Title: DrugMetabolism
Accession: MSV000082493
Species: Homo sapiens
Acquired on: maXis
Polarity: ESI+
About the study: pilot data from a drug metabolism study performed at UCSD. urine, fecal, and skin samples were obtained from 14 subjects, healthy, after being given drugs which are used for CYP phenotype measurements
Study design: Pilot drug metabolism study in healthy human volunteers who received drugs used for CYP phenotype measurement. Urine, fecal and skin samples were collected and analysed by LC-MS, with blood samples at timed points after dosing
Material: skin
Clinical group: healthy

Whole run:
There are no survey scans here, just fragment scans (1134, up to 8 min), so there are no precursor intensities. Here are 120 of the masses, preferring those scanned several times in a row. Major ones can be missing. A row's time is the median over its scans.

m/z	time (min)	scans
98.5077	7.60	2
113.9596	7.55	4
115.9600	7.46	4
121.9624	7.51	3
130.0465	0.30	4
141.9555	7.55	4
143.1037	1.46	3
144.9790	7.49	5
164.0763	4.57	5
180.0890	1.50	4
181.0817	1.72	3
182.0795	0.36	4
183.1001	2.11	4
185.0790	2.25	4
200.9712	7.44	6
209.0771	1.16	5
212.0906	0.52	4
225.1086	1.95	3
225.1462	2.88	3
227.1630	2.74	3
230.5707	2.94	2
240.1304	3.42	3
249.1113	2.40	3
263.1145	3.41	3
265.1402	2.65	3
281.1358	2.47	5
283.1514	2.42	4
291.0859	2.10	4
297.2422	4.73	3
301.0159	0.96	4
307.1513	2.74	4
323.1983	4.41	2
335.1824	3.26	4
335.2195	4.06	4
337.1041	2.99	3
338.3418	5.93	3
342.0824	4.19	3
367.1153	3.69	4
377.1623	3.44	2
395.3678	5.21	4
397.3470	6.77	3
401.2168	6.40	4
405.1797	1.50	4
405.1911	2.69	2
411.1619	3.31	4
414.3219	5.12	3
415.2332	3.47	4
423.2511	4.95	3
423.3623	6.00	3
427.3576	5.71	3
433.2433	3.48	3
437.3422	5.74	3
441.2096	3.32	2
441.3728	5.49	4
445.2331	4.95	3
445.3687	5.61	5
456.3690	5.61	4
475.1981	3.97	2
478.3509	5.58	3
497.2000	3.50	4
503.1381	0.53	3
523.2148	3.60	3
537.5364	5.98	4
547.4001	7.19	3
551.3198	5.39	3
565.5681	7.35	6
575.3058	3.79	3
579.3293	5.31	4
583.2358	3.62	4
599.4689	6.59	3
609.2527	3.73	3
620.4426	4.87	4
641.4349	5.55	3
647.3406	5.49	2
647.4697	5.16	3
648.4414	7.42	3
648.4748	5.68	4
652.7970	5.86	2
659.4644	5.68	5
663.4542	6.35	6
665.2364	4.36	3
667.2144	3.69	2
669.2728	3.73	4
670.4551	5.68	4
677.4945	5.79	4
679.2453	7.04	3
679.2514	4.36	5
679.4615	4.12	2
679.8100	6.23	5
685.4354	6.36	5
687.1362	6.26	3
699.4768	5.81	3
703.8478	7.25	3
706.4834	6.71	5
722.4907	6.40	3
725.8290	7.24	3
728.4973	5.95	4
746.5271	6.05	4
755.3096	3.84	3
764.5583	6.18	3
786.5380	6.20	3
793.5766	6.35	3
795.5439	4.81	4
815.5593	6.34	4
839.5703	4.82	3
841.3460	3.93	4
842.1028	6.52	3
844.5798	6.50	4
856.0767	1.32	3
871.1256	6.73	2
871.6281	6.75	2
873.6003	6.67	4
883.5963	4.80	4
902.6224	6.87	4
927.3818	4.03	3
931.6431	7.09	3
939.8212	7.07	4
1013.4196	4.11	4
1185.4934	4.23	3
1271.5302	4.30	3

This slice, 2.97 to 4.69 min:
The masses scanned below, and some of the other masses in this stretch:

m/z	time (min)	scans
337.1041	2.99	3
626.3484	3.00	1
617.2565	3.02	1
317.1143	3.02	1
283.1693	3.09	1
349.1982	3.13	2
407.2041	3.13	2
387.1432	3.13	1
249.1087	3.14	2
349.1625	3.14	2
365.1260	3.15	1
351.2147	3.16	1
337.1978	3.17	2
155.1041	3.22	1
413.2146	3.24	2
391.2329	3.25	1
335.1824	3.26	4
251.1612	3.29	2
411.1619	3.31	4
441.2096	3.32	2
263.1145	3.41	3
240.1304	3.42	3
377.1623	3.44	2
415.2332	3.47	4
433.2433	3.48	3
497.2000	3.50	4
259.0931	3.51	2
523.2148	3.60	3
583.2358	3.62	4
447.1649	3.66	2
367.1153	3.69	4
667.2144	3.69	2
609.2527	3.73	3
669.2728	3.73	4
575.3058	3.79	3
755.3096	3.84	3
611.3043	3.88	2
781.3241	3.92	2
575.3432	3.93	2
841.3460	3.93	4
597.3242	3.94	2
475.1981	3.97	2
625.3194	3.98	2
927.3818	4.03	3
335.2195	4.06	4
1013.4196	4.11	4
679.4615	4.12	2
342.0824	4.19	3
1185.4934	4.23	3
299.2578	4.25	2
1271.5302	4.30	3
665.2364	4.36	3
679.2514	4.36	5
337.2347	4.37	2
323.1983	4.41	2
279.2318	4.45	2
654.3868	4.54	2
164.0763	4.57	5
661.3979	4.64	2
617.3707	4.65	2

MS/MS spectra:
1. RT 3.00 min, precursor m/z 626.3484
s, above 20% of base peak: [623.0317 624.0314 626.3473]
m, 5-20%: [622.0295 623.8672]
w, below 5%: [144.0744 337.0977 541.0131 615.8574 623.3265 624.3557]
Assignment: Best ion formula, uncertain: C32H52NO11+. This scan alone may not settle the call. Much of the strong signal is not assigned to this ion.

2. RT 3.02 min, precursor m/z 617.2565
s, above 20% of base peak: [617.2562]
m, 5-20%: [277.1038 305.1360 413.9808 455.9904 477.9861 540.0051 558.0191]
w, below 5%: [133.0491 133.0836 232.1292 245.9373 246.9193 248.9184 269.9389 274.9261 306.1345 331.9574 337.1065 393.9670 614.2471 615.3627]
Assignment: Best ion formula, uncertain: C30H42NaO12+.

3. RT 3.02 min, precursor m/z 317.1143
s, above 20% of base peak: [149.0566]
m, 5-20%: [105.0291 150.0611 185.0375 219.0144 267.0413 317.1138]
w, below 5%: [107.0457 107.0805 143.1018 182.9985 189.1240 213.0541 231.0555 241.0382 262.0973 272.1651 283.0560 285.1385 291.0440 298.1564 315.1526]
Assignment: Ion C19H18NaO3+, likely [M+Na]+ of C19H18O3; structure open. Another ion of the same compound would help confirm this. Estimated probability 0.72.
Annotated peaks:
  m/z 105.0291 C5H6NaO+
  m/z 107.0457 C5H8NaO+
  m/z 149.0566 C7H10NaO2+
  m/z 317.1138 precursor

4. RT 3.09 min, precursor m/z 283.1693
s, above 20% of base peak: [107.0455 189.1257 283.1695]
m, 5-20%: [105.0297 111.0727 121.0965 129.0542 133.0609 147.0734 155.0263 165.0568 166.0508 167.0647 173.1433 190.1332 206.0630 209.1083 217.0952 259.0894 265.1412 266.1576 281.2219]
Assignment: Best ion formula, uncertain: C19H23O2+. This scan alone may not settle the call. Much of the strong signal is not assigned to this ion.

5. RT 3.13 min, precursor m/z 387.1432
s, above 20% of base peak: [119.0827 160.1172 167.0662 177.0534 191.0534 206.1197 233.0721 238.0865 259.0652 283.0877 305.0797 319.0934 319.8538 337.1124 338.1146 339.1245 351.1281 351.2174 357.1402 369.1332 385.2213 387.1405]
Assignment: Best ion formula, uncertain: C21H23O7+. This scan alone may not settle the call. Much of the strong signal is not assigned to this ion.

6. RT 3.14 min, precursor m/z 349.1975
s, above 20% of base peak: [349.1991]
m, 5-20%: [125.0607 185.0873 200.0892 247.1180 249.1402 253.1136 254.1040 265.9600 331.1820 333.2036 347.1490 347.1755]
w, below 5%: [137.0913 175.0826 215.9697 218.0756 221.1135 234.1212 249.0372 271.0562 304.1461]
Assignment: Best ion formula, uncertain: C20H29O5+. This scan alone may not settle the call.

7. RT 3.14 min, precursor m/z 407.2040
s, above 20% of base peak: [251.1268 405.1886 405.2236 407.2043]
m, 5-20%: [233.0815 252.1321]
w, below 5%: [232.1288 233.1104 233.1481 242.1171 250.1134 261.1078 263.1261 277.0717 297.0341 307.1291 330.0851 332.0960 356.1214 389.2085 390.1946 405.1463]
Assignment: Best ion formula, uncertain: C22H31O7+. This scan alone may not settle the call.

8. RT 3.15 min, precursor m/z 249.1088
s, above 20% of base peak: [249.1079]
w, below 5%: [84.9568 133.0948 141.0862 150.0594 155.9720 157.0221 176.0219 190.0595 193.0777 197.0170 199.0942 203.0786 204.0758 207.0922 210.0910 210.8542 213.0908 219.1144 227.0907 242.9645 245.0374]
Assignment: Best ion formula, uncertain: C12H18NaO4+. Another ion of the same compound would help confirm this.

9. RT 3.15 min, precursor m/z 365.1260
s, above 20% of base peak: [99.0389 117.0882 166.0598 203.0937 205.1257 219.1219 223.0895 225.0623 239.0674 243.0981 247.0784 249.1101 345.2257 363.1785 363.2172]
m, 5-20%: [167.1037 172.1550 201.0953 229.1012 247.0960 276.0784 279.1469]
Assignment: Not annotated.

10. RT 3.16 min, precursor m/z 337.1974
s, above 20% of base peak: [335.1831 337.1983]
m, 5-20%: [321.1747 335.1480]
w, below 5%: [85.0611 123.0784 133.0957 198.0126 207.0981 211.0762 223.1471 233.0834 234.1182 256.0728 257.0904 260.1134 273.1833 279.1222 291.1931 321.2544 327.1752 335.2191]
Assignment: Ranked ion formulas (unconfirmed): C14H29N2O7+, score 0.20.

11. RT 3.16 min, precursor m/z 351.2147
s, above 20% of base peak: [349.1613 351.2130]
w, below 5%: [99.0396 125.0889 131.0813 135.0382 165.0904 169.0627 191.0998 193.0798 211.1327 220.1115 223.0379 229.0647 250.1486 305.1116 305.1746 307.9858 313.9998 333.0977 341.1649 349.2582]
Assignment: Best ion formula, uncertain: C18H32NaO5+. This scan alone may not settle the call.

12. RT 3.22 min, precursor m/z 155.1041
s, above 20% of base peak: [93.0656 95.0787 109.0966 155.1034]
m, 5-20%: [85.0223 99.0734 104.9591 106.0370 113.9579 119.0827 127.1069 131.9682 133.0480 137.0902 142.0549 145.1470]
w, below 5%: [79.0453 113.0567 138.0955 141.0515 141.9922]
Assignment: Best ion formula, uncertain: C7H16NaO2+.

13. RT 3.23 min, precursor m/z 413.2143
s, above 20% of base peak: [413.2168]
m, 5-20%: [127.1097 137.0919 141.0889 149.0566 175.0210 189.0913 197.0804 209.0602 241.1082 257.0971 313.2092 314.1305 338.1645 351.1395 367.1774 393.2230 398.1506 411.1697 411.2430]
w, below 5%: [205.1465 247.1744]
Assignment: Ion formula C19H34NaO8+; adduct and structure open. Another ion of the same compound would help confirm this.

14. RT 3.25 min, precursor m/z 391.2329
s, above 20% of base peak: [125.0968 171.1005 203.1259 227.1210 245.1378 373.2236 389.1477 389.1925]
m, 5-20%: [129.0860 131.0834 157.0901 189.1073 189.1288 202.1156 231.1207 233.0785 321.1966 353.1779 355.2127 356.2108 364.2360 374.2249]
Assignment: Ion formula C19H35O8+; adduct and structure open. This scan alone may not settle the call.

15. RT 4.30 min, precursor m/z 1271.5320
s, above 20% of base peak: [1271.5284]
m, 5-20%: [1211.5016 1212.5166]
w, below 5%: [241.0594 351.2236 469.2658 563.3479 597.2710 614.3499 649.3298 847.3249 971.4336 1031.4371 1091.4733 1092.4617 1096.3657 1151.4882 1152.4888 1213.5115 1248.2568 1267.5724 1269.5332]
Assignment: Losses from the precursor: C2H4O2 to 1211.5016, C6H12O6 to 1091.4733.

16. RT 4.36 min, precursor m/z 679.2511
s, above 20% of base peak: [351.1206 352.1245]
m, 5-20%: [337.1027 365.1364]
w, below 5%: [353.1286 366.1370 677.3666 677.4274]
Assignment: Best ion formula, uncertain: C38H40NaO10+. Estimated probability 0.60.

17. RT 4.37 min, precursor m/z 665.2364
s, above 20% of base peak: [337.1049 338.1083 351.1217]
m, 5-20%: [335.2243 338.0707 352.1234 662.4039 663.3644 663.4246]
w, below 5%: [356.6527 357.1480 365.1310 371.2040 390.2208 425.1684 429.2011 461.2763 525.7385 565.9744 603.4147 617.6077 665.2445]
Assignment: Ranked ion formulas (unconfirmed): C39H37O10+, score 0.19.

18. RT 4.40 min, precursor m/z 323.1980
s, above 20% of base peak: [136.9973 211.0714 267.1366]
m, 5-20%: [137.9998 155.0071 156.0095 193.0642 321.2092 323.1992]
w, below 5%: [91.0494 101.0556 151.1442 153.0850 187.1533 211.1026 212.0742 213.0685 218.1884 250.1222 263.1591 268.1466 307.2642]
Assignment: Best ion formula, uncertain: C15H32O5P+. This scan alone may not settle the call. Much of the strong signal is not assigned to this ion.

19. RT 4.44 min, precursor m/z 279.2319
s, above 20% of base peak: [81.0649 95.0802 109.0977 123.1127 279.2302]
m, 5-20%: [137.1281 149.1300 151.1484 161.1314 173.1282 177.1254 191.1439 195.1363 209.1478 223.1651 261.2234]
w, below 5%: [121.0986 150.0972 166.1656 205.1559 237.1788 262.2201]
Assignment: Ion formula C18H31O2+; adduct and structure open. This scan alone may not settle the call. Much of the strong signal is not assigned to this ion.

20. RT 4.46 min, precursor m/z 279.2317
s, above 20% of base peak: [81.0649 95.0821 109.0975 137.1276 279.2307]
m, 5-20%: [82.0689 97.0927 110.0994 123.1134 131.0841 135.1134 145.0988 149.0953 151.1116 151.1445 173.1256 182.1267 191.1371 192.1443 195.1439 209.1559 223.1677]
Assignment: Ion formula C18H31O2+; adduct and structure open. Much of the strong signal is not assigned to this ion.

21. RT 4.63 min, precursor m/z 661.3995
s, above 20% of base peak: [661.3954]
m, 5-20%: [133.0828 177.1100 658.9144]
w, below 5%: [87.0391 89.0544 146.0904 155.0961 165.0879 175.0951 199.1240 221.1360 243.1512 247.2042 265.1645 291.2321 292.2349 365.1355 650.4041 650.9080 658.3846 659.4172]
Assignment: Best ion formula, uncertain: C30H61O15+.

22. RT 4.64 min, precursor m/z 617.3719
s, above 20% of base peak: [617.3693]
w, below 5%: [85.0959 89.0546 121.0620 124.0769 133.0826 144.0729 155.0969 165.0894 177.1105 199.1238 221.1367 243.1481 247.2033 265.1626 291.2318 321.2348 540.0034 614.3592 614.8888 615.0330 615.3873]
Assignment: Best ion formula, uncertain: C28H57O14+. This scan alone may not settle the call.

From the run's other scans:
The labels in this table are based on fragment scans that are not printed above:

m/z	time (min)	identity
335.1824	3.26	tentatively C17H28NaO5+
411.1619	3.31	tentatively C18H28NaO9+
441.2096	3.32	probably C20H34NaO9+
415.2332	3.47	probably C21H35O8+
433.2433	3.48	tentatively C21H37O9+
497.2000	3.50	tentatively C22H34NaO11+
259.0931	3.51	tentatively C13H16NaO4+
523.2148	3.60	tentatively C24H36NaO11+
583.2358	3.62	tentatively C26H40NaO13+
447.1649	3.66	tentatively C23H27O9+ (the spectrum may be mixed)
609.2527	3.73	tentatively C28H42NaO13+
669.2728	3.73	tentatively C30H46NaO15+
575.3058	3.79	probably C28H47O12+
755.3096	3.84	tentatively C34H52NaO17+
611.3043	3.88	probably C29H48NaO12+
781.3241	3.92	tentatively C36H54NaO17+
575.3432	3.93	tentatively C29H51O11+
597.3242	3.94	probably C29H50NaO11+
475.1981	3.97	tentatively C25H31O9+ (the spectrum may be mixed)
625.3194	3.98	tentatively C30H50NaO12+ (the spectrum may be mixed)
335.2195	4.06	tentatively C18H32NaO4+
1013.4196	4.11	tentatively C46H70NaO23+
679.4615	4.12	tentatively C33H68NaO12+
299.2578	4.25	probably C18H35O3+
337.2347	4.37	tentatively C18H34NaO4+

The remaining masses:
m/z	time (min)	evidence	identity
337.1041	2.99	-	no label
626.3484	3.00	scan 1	tentatively C32H52NO11+ (the spectrum may be mixed), in a PEG-type series, so probably a contaminant
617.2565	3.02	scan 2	tentatively C30H42NaO12+
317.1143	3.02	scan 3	probably C19H18O3 [M+Na]+
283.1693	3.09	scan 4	tentatively C19H23O2+ (the spectrum may be mixed)
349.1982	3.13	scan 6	tentatively C20H29O5+
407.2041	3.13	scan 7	tentatively C22H31O7+
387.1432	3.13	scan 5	tentatively C21H23O7+ (the spectrum may be mixed)
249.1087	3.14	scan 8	tentatively C12H18NaO4+
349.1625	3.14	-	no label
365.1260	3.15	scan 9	no label
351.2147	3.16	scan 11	tentatively C18H32NaO5+
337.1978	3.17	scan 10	no label
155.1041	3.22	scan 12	tentatively C7H16NaO2+
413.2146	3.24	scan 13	probably C19H34NaO8+
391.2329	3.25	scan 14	probably C19H35O8+
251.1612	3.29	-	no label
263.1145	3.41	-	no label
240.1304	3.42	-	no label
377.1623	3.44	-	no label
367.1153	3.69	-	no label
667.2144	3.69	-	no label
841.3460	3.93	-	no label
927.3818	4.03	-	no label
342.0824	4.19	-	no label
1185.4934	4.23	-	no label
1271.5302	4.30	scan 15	no label
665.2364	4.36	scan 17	no label
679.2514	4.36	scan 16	tentatively C38H40NaO10+
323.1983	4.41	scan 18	tentatively C15H32O5P+ (the spectrum may be mixed)
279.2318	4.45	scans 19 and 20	probably C18H31O2+ (the spectrum may be mixed)
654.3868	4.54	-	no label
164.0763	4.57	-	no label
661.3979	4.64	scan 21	tentatively C30H61O15+, in a PEG-type series, so probably a contaminant
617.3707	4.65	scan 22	tentatively C28H57O14+, in a PEG-type series, so probably a contaminant